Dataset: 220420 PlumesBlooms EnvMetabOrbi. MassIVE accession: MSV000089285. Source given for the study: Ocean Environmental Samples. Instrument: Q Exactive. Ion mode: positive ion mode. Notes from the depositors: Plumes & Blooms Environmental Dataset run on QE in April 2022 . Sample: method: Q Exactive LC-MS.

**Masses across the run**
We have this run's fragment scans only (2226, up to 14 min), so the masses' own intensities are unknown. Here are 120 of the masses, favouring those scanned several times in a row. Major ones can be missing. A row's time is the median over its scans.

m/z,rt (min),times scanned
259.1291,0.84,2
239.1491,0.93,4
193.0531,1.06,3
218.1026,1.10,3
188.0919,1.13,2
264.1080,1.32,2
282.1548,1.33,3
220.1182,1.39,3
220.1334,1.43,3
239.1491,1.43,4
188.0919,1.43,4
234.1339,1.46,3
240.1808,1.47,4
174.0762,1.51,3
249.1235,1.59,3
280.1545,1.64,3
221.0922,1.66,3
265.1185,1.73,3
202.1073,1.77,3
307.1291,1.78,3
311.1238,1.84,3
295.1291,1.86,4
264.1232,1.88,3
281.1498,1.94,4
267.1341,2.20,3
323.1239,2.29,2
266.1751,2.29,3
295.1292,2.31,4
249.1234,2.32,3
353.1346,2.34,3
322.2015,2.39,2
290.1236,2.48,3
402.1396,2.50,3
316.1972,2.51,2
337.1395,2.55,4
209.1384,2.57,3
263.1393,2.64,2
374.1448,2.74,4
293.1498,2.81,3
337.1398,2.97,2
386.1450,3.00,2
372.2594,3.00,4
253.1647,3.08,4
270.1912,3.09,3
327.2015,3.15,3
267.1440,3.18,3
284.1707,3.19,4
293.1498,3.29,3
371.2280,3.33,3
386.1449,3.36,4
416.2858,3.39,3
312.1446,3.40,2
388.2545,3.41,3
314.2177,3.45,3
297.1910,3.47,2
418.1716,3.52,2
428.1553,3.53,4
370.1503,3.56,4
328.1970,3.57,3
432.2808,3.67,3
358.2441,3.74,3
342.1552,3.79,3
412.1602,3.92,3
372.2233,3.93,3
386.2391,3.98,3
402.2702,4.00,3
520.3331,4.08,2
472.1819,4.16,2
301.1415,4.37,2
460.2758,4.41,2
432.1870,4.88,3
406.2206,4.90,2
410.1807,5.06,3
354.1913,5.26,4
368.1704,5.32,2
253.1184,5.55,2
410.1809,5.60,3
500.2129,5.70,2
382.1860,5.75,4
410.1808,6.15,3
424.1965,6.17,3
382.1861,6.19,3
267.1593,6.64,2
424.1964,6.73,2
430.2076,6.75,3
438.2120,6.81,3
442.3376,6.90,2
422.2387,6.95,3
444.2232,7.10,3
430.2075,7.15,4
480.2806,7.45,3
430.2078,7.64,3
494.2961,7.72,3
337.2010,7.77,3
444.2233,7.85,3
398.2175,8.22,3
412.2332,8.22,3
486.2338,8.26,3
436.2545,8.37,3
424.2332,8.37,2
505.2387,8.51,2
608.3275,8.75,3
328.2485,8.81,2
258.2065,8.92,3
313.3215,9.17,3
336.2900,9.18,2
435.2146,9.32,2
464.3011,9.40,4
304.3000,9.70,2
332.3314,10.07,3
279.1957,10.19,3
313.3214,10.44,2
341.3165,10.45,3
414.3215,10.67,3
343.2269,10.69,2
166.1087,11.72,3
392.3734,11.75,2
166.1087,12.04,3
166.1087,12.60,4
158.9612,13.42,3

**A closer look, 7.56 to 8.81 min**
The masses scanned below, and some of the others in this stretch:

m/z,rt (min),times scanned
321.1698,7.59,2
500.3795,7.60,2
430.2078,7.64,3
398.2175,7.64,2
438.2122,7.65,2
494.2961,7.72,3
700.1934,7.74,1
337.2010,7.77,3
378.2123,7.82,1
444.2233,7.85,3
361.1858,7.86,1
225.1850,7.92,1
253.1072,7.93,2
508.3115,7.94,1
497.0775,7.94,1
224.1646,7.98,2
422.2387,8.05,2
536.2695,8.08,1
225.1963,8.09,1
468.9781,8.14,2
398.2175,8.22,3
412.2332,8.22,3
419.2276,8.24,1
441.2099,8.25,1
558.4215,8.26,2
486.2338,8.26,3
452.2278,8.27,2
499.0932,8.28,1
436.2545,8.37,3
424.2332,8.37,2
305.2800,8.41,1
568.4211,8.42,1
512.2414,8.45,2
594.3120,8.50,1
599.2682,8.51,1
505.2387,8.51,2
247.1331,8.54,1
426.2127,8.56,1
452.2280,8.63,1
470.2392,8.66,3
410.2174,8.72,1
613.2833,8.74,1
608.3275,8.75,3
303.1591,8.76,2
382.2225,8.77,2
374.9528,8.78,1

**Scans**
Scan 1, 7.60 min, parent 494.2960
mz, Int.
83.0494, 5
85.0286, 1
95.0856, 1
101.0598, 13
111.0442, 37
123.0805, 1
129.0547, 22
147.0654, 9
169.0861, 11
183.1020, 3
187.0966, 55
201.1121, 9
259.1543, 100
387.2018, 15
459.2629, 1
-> Ion C23H44NO10+, likely [M+NH4]+ of C23H40O10; structure open.
Fragment ions: 259.1543 = C13H23O5+; 201.1121 = C10H17O4+; 187.0966 = C9H15O4+; 169.0861 = C9H13O3+; 147.0654 = C6H11O4+; 129.0547 = C6H9O3+; 111.0442 = C6H7O2+; 101.0598 = C5H9O2+; 83.0494 = C5H7O+

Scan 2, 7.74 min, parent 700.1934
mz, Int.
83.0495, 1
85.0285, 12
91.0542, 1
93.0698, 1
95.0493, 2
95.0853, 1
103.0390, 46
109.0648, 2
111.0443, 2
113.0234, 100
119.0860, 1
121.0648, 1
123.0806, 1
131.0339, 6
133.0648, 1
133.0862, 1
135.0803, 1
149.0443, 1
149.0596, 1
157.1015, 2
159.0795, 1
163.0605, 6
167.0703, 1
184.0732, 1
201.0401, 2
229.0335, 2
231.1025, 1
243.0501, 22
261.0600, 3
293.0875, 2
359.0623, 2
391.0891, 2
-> Ion C26H38NO21+, likely [M+NH4]+ of C26H34O21; structure open. Class: Carboxylic acids and derivatives.
Fragment ions: 243.0501 = C10H11O7+; 163.0605 = C6H11O5+; 131.0339 = C5H7O4+; 113.0234 = C5H5O3+; 103.0390 = C4H7O3+; 85.0285 = C4H5O2+

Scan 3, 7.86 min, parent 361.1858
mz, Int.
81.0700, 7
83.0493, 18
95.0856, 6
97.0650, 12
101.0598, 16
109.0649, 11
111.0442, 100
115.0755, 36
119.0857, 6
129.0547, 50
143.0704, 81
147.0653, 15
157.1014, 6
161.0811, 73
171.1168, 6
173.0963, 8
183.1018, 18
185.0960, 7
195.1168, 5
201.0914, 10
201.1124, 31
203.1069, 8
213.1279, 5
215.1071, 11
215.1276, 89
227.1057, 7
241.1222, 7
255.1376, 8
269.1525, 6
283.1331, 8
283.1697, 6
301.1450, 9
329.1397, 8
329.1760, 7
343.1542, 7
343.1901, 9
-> Ion C17H29O8+, likely [M+H]+ of C17H28O8; structure open.
Fragment ions: 241.1222 = C16H17O2+; 215.1276 = C11H19O4+; 215.1071 = C14H15O2+; 213.1279 = C15H17O+; 201.1124 = C10H17O4+; 195.1168 = C15H15+; 185.0960 = C13H13O+; 183.1018 = C10H15O3+; 173.0963 = C12H13O+; 171.1168 = C13H15+; 161.0811 = C7H13O4+; 157.1014 = C12H13+; 147.0653 = C6H11O4+; 143.0704 = C7H11O3+; 129.0547 = C6H9O3+; 119.0857 = C9H11+; 115.0755 = C6H11O2+; 111.0442 = C6H7O2+; 109.0649 = C7H9O+; 101.0598 = C5H9O2+; 97.0650 = C6H9O+; 95.0856 = C7H11+; 83.0493 = C5H7O+; 81.0700 = C6H9+

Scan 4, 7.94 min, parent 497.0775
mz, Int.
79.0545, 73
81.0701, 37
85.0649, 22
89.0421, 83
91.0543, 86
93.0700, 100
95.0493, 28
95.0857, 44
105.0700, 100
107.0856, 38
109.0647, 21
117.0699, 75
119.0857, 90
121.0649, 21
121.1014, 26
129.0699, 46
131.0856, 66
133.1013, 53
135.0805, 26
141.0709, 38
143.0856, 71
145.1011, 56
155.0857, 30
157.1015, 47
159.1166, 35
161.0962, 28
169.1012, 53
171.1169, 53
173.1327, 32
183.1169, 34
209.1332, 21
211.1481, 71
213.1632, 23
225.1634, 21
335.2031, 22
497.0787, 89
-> Formula only (level 4): ion C17H21O17+; adduct uncertain.
Fragment ions: 497.0787 = precursor; 161.0962 = C11H13O+; 157.1015 = C12H13+; 155.0857 = C12H11+; 145.1011 = C11H13+; 143.0856 = C11H11+; 141.0709 = C11H9+; 135.0805 = C9H11O+; 133.1013 = C10H13+; 131.0856 = C10H11+; 129.0699 = C10H9+; 121.1014 = C9H13+; 121.0649 = C8H9O+; 119.0857 = C9H11+; 117.0699 = C9H9+; 109.0647 = C7H9O+; 107.0856 = C8H11+; 105.0700 = C8H9+; 95.0857 = C7H11+; 95.0493 = C6H7O+; 93.0700 = C7H9+; 91.0543 = C7H7+; 85.0649 = C5H9O+; 81.0701 = C6H9+; 79.0545 = C6H7+

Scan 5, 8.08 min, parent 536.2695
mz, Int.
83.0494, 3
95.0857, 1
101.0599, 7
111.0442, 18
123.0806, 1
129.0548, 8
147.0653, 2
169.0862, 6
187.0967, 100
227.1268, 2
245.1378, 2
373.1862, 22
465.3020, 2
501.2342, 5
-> Ion C24H42NO12+, likely [M+NH4]+ of C24H38O12; structure open. Class: Carboxylic acids and derivatives.
Fragment ions: 501.2342 = C24H37O11+; 373.1862 = C18H29O8+; 187.0967 = C9H15O4+; 169.0862 = C9H13O3+; 129.0548 = C6H9O3+; 111.0442 = C6H7O2+; 101.0599 = C5H9O2+

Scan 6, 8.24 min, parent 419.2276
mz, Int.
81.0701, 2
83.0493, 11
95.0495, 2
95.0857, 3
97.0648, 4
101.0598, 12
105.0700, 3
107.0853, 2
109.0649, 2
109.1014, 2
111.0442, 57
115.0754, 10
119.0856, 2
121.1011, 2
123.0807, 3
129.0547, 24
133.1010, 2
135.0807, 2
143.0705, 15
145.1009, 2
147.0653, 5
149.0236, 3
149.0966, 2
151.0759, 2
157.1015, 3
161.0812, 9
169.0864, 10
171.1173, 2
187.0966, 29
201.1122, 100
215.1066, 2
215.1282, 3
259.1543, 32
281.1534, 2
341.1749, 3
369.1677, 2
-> Likely (AA-BD)2 linear, O=C(O)CCCCC(=O)OCCCCOC(=O)CCCCC(=O)OCCCCO or a close isomer (C20H34O9, [M+H]+).
Fragment ions: 259.1543 = C13H23O5+; 201.1122 = C10H17O4+; 187.0966 = C9H15O4+; 169.0864 = C9H13O3+; 161.0812 = C7H13O4+; 147.0653 = C6H11O4+; 143.0705 = C7H11O3+; 129.0547 = C6H9O3+; 115.0754 = C6H11O2+; 111.0442 = C6H7O2+; 101.0598 = C5H9O2+; 97.0648 = C6H9O+; 83.0493 = C5H7O+

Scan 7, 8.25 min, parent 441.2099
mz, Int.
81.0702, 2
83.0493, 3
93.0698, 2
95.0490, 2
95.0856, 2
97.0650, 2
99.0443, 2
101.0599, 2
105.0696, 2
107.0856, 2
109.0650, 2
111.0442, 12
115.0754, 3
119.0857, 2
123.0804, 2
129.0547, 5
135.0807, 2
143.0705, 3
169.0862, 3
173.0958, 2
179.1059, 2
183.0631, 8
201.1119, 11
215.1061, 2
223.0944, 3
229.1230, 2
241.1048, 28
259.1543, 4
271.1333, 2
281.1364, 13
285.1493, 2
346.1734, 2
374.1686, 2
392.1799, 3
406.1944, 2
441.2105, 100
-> Appears at about the same time as scan 6, and the two masses fit one molecule, C20H34O9, as [M+H]+ there and [M+Na]+ here. The ion is then C20H34NaO9+.
Fragment ions: 441.2105 = precursor; 285.1493 = C18H21O3+; 281.1364 = C13H22NaO5+; 271.1333 = C17H19O3+; 259.1543 = C13H23O5+; 241.1048 = C10H18NaO5+; 229.1230 = C15H17O2+; 223.0944 = C10H16NaO4+; 215.1061 = C14H15O2+; 201.1119 = C10H17O4+; 183.0631 = C7H12NaO4+; 179.1059 = C11H15O2+; 173.0958 = C12H13O+; 169.0862 = C9H13O3+; 143.0705 = C7H11O3+; 135.0807 = C9H11O+; 129.0547 = C6H9O3+; 123.0804 = C8H11O+; 119.0857 = C9H11+; 115.0754 = C6H11O2+; 111.0442 = C6H7O2+; 109.0650 = C7H9O+; 107.0856 = C8H11+; 105.0696 = C8H9+; 101.0599 = C5H9O2+; 99.0443 = C5H7O2+; 97.0650 = C6H9O+; 95.0856 = C7H11+; 95.0490 = C6H7O+; 93.0698 = C7H9+; 83.0493 = C5H7O+; 81.0702 = C6H9+

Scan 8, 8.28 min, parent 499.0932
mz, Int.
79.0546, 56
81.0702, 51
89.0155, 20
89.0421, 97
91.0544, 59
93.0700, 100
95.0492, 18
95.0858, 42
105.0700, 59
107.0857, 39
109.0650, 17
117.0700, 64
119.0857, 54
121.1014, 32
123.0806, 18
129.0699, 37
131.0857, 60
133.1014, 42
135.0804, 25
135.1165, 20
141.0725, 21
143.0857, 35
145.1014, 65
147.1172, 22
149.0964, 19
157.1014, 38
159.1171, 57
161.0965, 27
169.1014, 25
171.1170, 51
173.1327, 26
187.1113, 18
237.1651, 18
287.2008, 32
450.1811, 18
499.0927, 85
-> By mass alone: 173.1327 C13H17+, 171.1170 C13H15+, 169.1014 C13H13+, 159.1171 C12H15+, 157.1014 C12H13+, 149.0964 C10H13O+, 147.1172 C11H15+, 145.1014 C11H13+, 143.0857 C11H11+, 135.1165 C10H15+, 135.0804 C9H11O+, 133.1014 C10H13+, 131.0857 C10H11+, 129.0699 C10H9+, 123.0806 C8H11O+, 121.1014 C9H13+, 119.0857 C9H11+, 117.0700 C9H9+, 109.0650 C7H9O+, 107.0857 C8H11+, 105.0700 C8H9+, 95.0858 C7H11+, 95.0492 C6H7O+, 93.0700 C7H9+, 91.0544 C7H7+, 81.0702 C6H9+, 79.0546 C6H7+. No confident formula. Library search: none.

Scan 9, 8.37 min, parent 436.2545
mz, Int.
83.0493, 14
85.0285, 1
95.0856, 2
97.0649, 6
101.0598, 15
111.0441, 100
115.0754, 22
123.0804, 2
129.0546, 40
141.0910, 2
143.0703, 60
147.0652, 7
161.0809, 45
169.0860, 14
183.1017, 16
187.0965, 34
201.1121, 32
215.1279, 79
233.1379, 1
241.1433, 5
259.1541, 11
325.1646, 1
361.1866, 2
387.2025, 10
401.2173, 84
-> Ion C20H38NO9+, likely [M+NH4]+ of C20H34O9; structure open.
Fragment ions: 401.2173 = C20H33O8+; 387.2025 = C19H31O8+; 259.1541 = C13H23O5+; 241.1433 = C13H21O4+; 215.1279 = C11H19O4+; 201.1121 = C10H17O4+; 187.0965 = C9H15O4+; 183.1017 = C10H15O3+; 169.0860 = C9H13O3+; 161.0809 = C7H13O4+; 147.0652 = C6H11O4+; 143.0703 = C7H11O3+; 129.0546 = C6H9O3+; 115.0754 = C6H11O2+; 111.0441 = C6H7O2+; 101.0598 = C5H9O2+; 97.0649 = C6H9O+; 83.0493 = C5H7O+

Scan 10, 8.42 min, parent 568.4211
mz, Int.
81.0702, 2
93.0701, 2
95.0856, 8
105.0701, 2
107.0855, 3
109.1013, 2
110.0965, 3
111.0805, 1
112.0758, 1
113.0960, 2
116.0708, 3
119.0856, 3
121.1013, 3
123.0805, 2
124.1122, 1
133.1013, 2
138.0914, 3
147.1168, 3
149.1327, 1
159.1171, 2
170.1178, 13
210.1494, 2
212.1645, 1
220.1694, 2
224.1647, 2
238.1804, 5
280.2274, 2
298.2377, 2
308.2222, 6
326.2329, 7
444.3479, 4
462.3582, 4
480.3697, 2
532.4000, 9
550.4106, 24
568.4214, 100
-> Ion formula C32H58NO7+; adduct and structure open.
Fragment ions: 568.4214 = precursor; 550.4106 = C32H56NO6+; 532.4000 = C32H54NO5+; 480.3697 = C28H50NO5+; 462.3582 = C28H48NO4+; 326.2329 = C18H32NO4+; 308.2222 = C18H30NO3+; 298.2377 = C17H32NO3+; 280.2274 = C17H30NO2+; 238.1804 = C14H24NO2+; 224.1647 = C13H22NO2+; 220.1694 = C14H22NO+; 212.1645 = C12H22NO2+; 210.1494 = C12H20NO2+; 170.1178 = C9H16NO2+; 159.1171 = C12H15+; 149.1327 = C11H17+; 147.1168 = C11H15+; 138.0914 = C8H12NO+; 133.1013 = C10H13+; 124.1122 = C8H14N+; 123.0805 = C8H11O+; 121.1013 = C9H13+; 119.0856 = C9H11+; 116.0708 = C5H10NO2+; 113.0960 = C7H13O+; 112.0758 = C6H10NO+; 111.0805 = C7H11O+; 110.0965 = C7H12N+; 109.1013 = C8H13+; 107.0855 = C8H11+; 105.0701 = C8H9+; 95.0856 = C7H11+; 93.0701 = C7H9+; 81.0702 = C6H9+

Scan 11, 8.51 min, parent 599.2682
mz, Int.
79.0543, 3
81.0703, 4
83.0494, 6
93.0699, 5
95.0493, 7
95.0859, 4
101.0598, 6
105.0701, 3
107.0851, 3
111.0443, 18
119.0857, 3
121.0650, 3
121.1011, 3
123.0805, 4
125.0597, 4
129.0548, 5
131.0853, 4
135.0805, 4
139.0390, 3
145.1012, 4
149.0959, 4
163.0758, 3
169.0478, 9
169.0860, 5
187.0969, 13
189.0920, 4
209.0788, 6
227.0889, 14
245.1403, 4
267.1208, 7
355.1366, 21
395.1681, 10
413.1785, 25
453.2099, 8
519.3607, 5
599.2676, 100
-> Ion C27H44NaO13+, likely [M+Na]+ of C27H44O13; structure open. Class: Carboxylic acids and derivatives.
Fragment ions: 599.2676 = precursor; 453.2099 = C21H34NaO9+; 413.1785 = C18H30NaO9+; 395.1681 = C18H28NaO8+; 355.1366 = C15H24NaO8+; 267.1208 = C12H20NaO5+; 227.0889 = C9H16NaO5+; 209.0788 = C9H14NaO4+; 189.0920 = C12H13O2+; 187.0969 = C9H15O4+; 169.0860 = C9H13O3+; 169.0478 = C6H10NaO4+; 163.0758 = C10H11O2+; 149.0959 = C10H13O+; 145.1012 = C11H13+; 139.0390 = C7H7O3+; 135.0805 = C9H11O+; 131.0853 = C10H11+; 129.0548 = C6H9O3+; 125.0597 = C7H9O2+; 123.0805 = C8H11O+; 121.1011 = C9H13+; 121.0650 = C8H9O+; 119.0857 = C9H11+; 111.0443 = C6H7O2+; 107.0851 = C8H11+; 105.0701 = C8H9+; 101.0598 = C5H9O2+; 95.0859 = C7H11+; 95.0493 = C6H7O+; 93.0699 = C7H9+; 83.0494 = C5H7O+; 81.0703 = C6H9+; 79.0543 = C6H7+

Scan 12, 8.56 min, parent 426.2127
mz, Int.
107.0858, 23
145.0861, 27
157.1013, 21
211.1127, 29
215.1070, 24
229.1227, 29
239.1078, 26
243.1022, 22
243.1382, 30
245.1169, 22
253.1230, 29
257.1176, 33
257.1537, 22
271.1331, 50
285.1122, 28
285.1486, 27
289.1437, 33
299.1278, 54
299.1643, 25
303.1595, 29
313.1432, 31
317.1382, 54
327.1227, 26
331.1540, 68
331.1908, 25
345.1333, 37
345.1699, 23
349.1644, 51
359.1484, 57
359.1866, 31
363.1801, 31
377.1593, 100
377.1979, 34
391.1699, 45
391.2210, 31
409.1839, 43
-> Ion C21H32NO8+, likely [M+NH4]+ of C21H28O8; structure open.
Fragment ions: 377.1593 = C20H25O7+; 363.1801 = C20H27O6+; 359.1484 = C20H23O6+; 349.1644 = C19H25O6+; 345.1699 = C20H25O5+; 345.1333 = C19H21O6+; 331.1908 = C20H27O4+; 331.1540 = C19H23O5+; 327.1227 = C19H19O5+; 317.1382 = C18H21O5+; 313.1432 = C19H21O4+; 303.1595 = C18H23O4+; 299.1643 = C19H23O3+; 299.1278 = C18H19O4+; 289.1437 = C17H21O4+; 285.1486 = C18H21O3+; 257.1537 = C17H21O2+; 245.1169 = C15H17O3+; 243.1382 = C16H19O2+; 229.1227 = C15H17O2+; 215.1070 = C14H15O2+; 211.1127 = C15H15O+; 157.1013 = C12H13+; 145.0861 = C7H13O3+; 107.0858 = C8H11+

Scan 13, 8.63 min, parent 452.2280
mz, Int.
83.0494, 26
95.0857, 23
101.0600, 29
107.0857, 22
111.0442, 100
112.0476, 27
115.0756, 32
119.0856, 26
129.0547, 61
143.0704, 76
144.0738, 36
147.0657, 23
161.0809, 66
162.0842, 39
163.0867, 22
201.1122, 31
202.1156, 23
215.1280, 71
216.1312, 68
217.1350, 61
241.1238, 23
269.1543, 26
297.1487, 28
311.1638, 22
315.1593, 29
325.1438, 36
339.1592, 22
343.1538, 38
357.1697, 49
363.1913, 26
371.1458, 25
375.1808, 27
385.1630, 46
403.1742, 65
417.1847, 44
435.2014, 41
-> Ion C23H34NO8+, likely [M+NH4]+ of C23H30O8; structure open.
Fragment ions: 435.2014 = C23H31O8+; 375.1808 = C21H27O6+; 357.1697 = C21H25O5+; 343.1538 = C20H23O5+; 339.1592 = C21H23O4+; 325.1438 = C20H21O4+; 315.1593 = C19H23O4+; 311.1638 = C20H23O3+; 269.1543 = C18H21O2+; 215.1280 = C11H19O4+; 201.1122 = C10H17O4+; 161.0809 = C7H13O4+; 147.0657 = C6H11O4+; 143.0704 = C7H11O3+; 129.0547 = C6H9O3+; 119.0856 = C9H11+; 115.0756 = C6H11O2+; 111.0442 = C6H7O2+; 107.0857 = C8H11+; 101.0600 = C5H9O2+; 95.0857 = C7H11+; 83.0494 = C5H7O+

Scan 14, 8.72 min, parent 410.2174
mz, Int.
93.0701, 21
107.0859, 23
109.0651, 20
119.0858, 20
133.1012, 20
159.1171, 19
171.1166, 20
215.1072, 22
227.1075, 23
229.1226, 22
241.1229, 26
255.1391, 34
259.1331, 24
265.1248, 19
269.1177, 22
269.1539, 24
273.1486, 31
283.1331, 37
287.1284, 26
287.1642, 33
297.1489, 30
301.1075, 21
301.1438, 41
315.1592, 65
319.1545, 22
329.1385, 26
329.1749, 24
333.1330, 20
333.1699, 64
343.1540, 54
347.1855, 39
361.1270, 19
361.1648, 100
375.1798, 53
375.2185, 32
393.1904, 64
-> Ion C21H32NO7+, likely [M+NH4]+ of C21H28O7; structure open.
Fragment ions: 393.1904 = C21H29O7+; 375.1798 = C21H27O6+; 361.1648 = C20H25O6+; 347.1855 = C20H27O5+; 343.1540 = C20H23O5+; 333.1699 = C19H25O5+; 333.1330 = C18H21O6+; 329.1749 = C20H25O4+; 329.1385 = C19H21O5+; 319.1545 = C18H23O5+; 315.1592 = C19H23O4+; 301.1438 = C18H21O4+; 297.1489 = C19H21O3+; 287.1642 = C18H23O3+; 283.1331 = C18H19O3+; 273.1486 = C17H21O3+; 269.1539 = C18H21O2+; 259.1331 = C16H19O3+; 229.1226 = C15H17O2+; 215.1072 = C14H15O2+; 171.1166 = C13H15+; 159.1171 = C12H15+; 133.1012 = C10H13+; 119.0858 = C9H11+; 109.0651 = C7H9O+; 107.0859 = C8H11+; 93.0701 = C7H9+

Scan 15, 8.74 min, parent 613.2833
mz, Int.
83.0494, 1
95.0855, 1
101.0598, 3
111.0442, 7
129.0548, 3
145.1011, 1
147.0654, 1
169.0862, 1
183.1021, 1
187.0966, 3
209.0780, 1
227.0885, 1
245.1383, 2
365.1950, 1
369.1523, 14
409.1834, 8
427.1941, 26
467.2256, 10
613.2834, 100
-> Ion C28H46NaO13+, likely [M+Na]+ of C28H46O13; structure open. Another ion of the same compound would help confirm this.
Fragment ions: 613.2834 = precursor; 467.2256 = C22H36NaO9+; 427.1941 = C19H32NaO9+; 409.1834 = C19H30NaO8+; 369.1523 = C16H26NaO8+; 245.1383 = C12H21O5+; 227.0885 = C9H16NaO5+; 187.0966 = C9H15O4+; 169.0862 = C9H13O3+; 129.0548 = C6H9O3+; 111.0442 = C6H7O2+; 101.0598 = C5H9O2+; 83.0494 = C5H7O+

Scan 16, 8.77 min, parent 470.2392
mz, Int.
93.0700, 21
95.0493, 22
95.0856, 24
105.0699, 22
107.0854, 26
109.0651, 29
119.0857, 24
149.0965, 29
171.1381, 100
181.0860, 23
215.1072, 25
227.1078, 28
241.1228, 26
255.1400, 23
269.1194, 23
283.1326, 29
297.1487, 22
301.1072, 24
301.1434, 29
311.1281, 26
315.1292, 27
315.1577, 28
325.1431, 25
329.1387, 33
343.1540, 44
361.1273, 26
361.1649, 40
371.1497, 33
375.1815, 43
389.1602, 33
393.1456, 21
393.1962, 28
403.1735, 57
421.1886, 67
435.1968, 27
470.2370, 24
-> Ion C23H36NO9+, likely [M+NH4]+ of C23H32O9; structure open.
Fragment ions: 470.2370 = precursor; 389.1602 = C21H25O7+; 375.1815 = C21H27O6+; 371.1497 = C21H23O6+; 361.1649 = C20H25O6+; 343.1540 = C20H23O5+; 325.1431 = C20H21O4+; 241.1228 = C16H17O2+; 227.1078 = C15H15O2+; 215.1072 = C14H15O2+; 181.0860 = C10H13O3+; 171.1381 = C10H19O2+; 149.0965 = C10H13O+; 119.0857 = C9H11+; 109.0651 = C7H9O+; 107.0854 = C8H11+; 105.0699 = C8H9+; 95.0856 = C7H11+; 95.0493 = C6H7O+; 93.0700 = C7H9+

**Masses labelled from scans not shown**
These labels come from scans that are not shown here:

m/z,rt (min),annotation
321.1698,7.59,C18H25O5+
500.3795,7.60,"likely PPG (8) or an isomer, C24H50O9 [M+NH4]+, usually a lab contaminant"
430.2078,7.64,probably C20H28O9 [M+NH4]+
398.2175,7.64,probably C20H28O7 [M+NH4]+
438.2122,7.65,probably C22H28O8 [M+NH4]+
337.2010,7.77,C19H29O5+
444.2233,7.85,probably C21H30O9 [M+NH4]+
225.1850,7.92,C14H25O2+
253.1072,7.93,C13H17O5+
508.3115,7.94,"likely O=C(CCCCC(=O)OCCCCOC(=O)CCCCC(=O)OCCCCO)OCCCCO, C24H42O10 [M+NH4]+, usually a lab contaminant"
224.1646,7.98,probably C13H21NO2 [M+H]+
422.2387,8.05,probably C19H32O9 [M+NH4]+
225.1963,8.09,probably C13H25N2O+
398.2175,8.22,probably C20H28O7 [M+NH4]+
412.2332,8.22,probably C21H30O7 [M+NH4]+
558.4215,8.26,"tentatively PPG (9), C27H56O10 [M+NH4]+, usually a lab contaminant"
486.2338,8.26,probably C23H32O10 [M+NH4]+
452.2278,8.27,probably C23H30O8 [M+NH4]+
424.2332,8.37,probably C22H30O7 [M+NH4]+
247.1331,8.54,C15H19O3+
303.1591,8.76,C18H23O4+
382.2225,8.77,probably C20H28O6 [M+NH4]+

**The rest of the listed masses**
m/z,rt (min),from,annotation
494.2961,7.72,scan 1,probably C23H40O10 [M+NH4]+
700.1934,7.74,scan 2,probably C26H34O21 [M+NH4]+
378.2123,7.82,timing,probably [M+NH4]+ of the molecule that gives 361.1858 (C17H28O8)
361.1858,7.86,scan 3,probably C17H28O8 [M+H]+
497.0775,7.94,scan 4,C17H21O17+
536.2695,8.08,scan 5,probably C24H38O12 [M+NH4]+
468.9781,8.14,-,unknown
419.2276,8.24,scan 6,"likely (AA-BD)2 linear or an isomer, C20H34O9 [M+H]+, usually a lab contaminant"
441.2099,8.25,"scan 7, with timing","probably [M+Na]+ of the molecule that gives 419.2276 (likely (AA-BD)2 linear or an isomer), usually a lab contaminant"
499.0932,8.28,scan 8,unknown
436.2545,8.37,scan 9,probably C20H34O9 [M+NH4]+
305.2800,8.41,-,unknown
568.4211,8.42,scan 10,C32H58NO7+
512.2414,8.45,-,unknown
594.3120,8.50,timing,probably [M+NH4]+ of the molecule that gives 599.2682 (C27H44O13)
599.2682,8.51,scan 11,probably C27H44O13 [M+Na]+
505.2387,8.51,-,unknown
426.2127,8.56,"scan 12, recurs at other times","probably C21H28O8 [M+NH4]+ (perhaps background, or a peak's tail)"
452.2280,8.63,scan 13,probably C23H30O8 [M+NH4]+
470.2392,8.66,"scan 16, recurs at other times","probably C23H32O9 [M+NH4]+ (perhaps background, or a peak's tail)"
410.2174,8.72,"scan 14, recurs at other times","probably C21H28O7 [M+NH4]+ (perhaps background, or a peak's tail)"
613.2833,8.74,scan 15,probably C28H46O13 [M+Na]+
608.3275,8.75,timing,probably [M+NH4]+ of the molecule that gives 613.2833 (C28H46O13)
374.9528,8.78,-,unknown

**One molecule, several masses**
- At 7.86 min, 2 masses probably come from one molecule, C17H28O8: 361.1858 [M+H]+ and 378.2123 [M+NH4]+.
- At 8.24 min, 2 masses probably come from one molecule, likely (AA-BD)2 linear or an isomer (C20H34O9), usually a lab contaminant: 419.2276 [M+H]+ and 441.2099 [M+Na]+.
- At 8.51 min, 2 masses probably come from one molecule, C27H44O13: 599.2682 [M+Na]+ and 594.3120 [M+NH4]+.
- At 8.74 min, 2 masses probably come from one molecule, C28H46O13: 613.2833 [M+Na]+ and 608.3275 [M+NH4]+.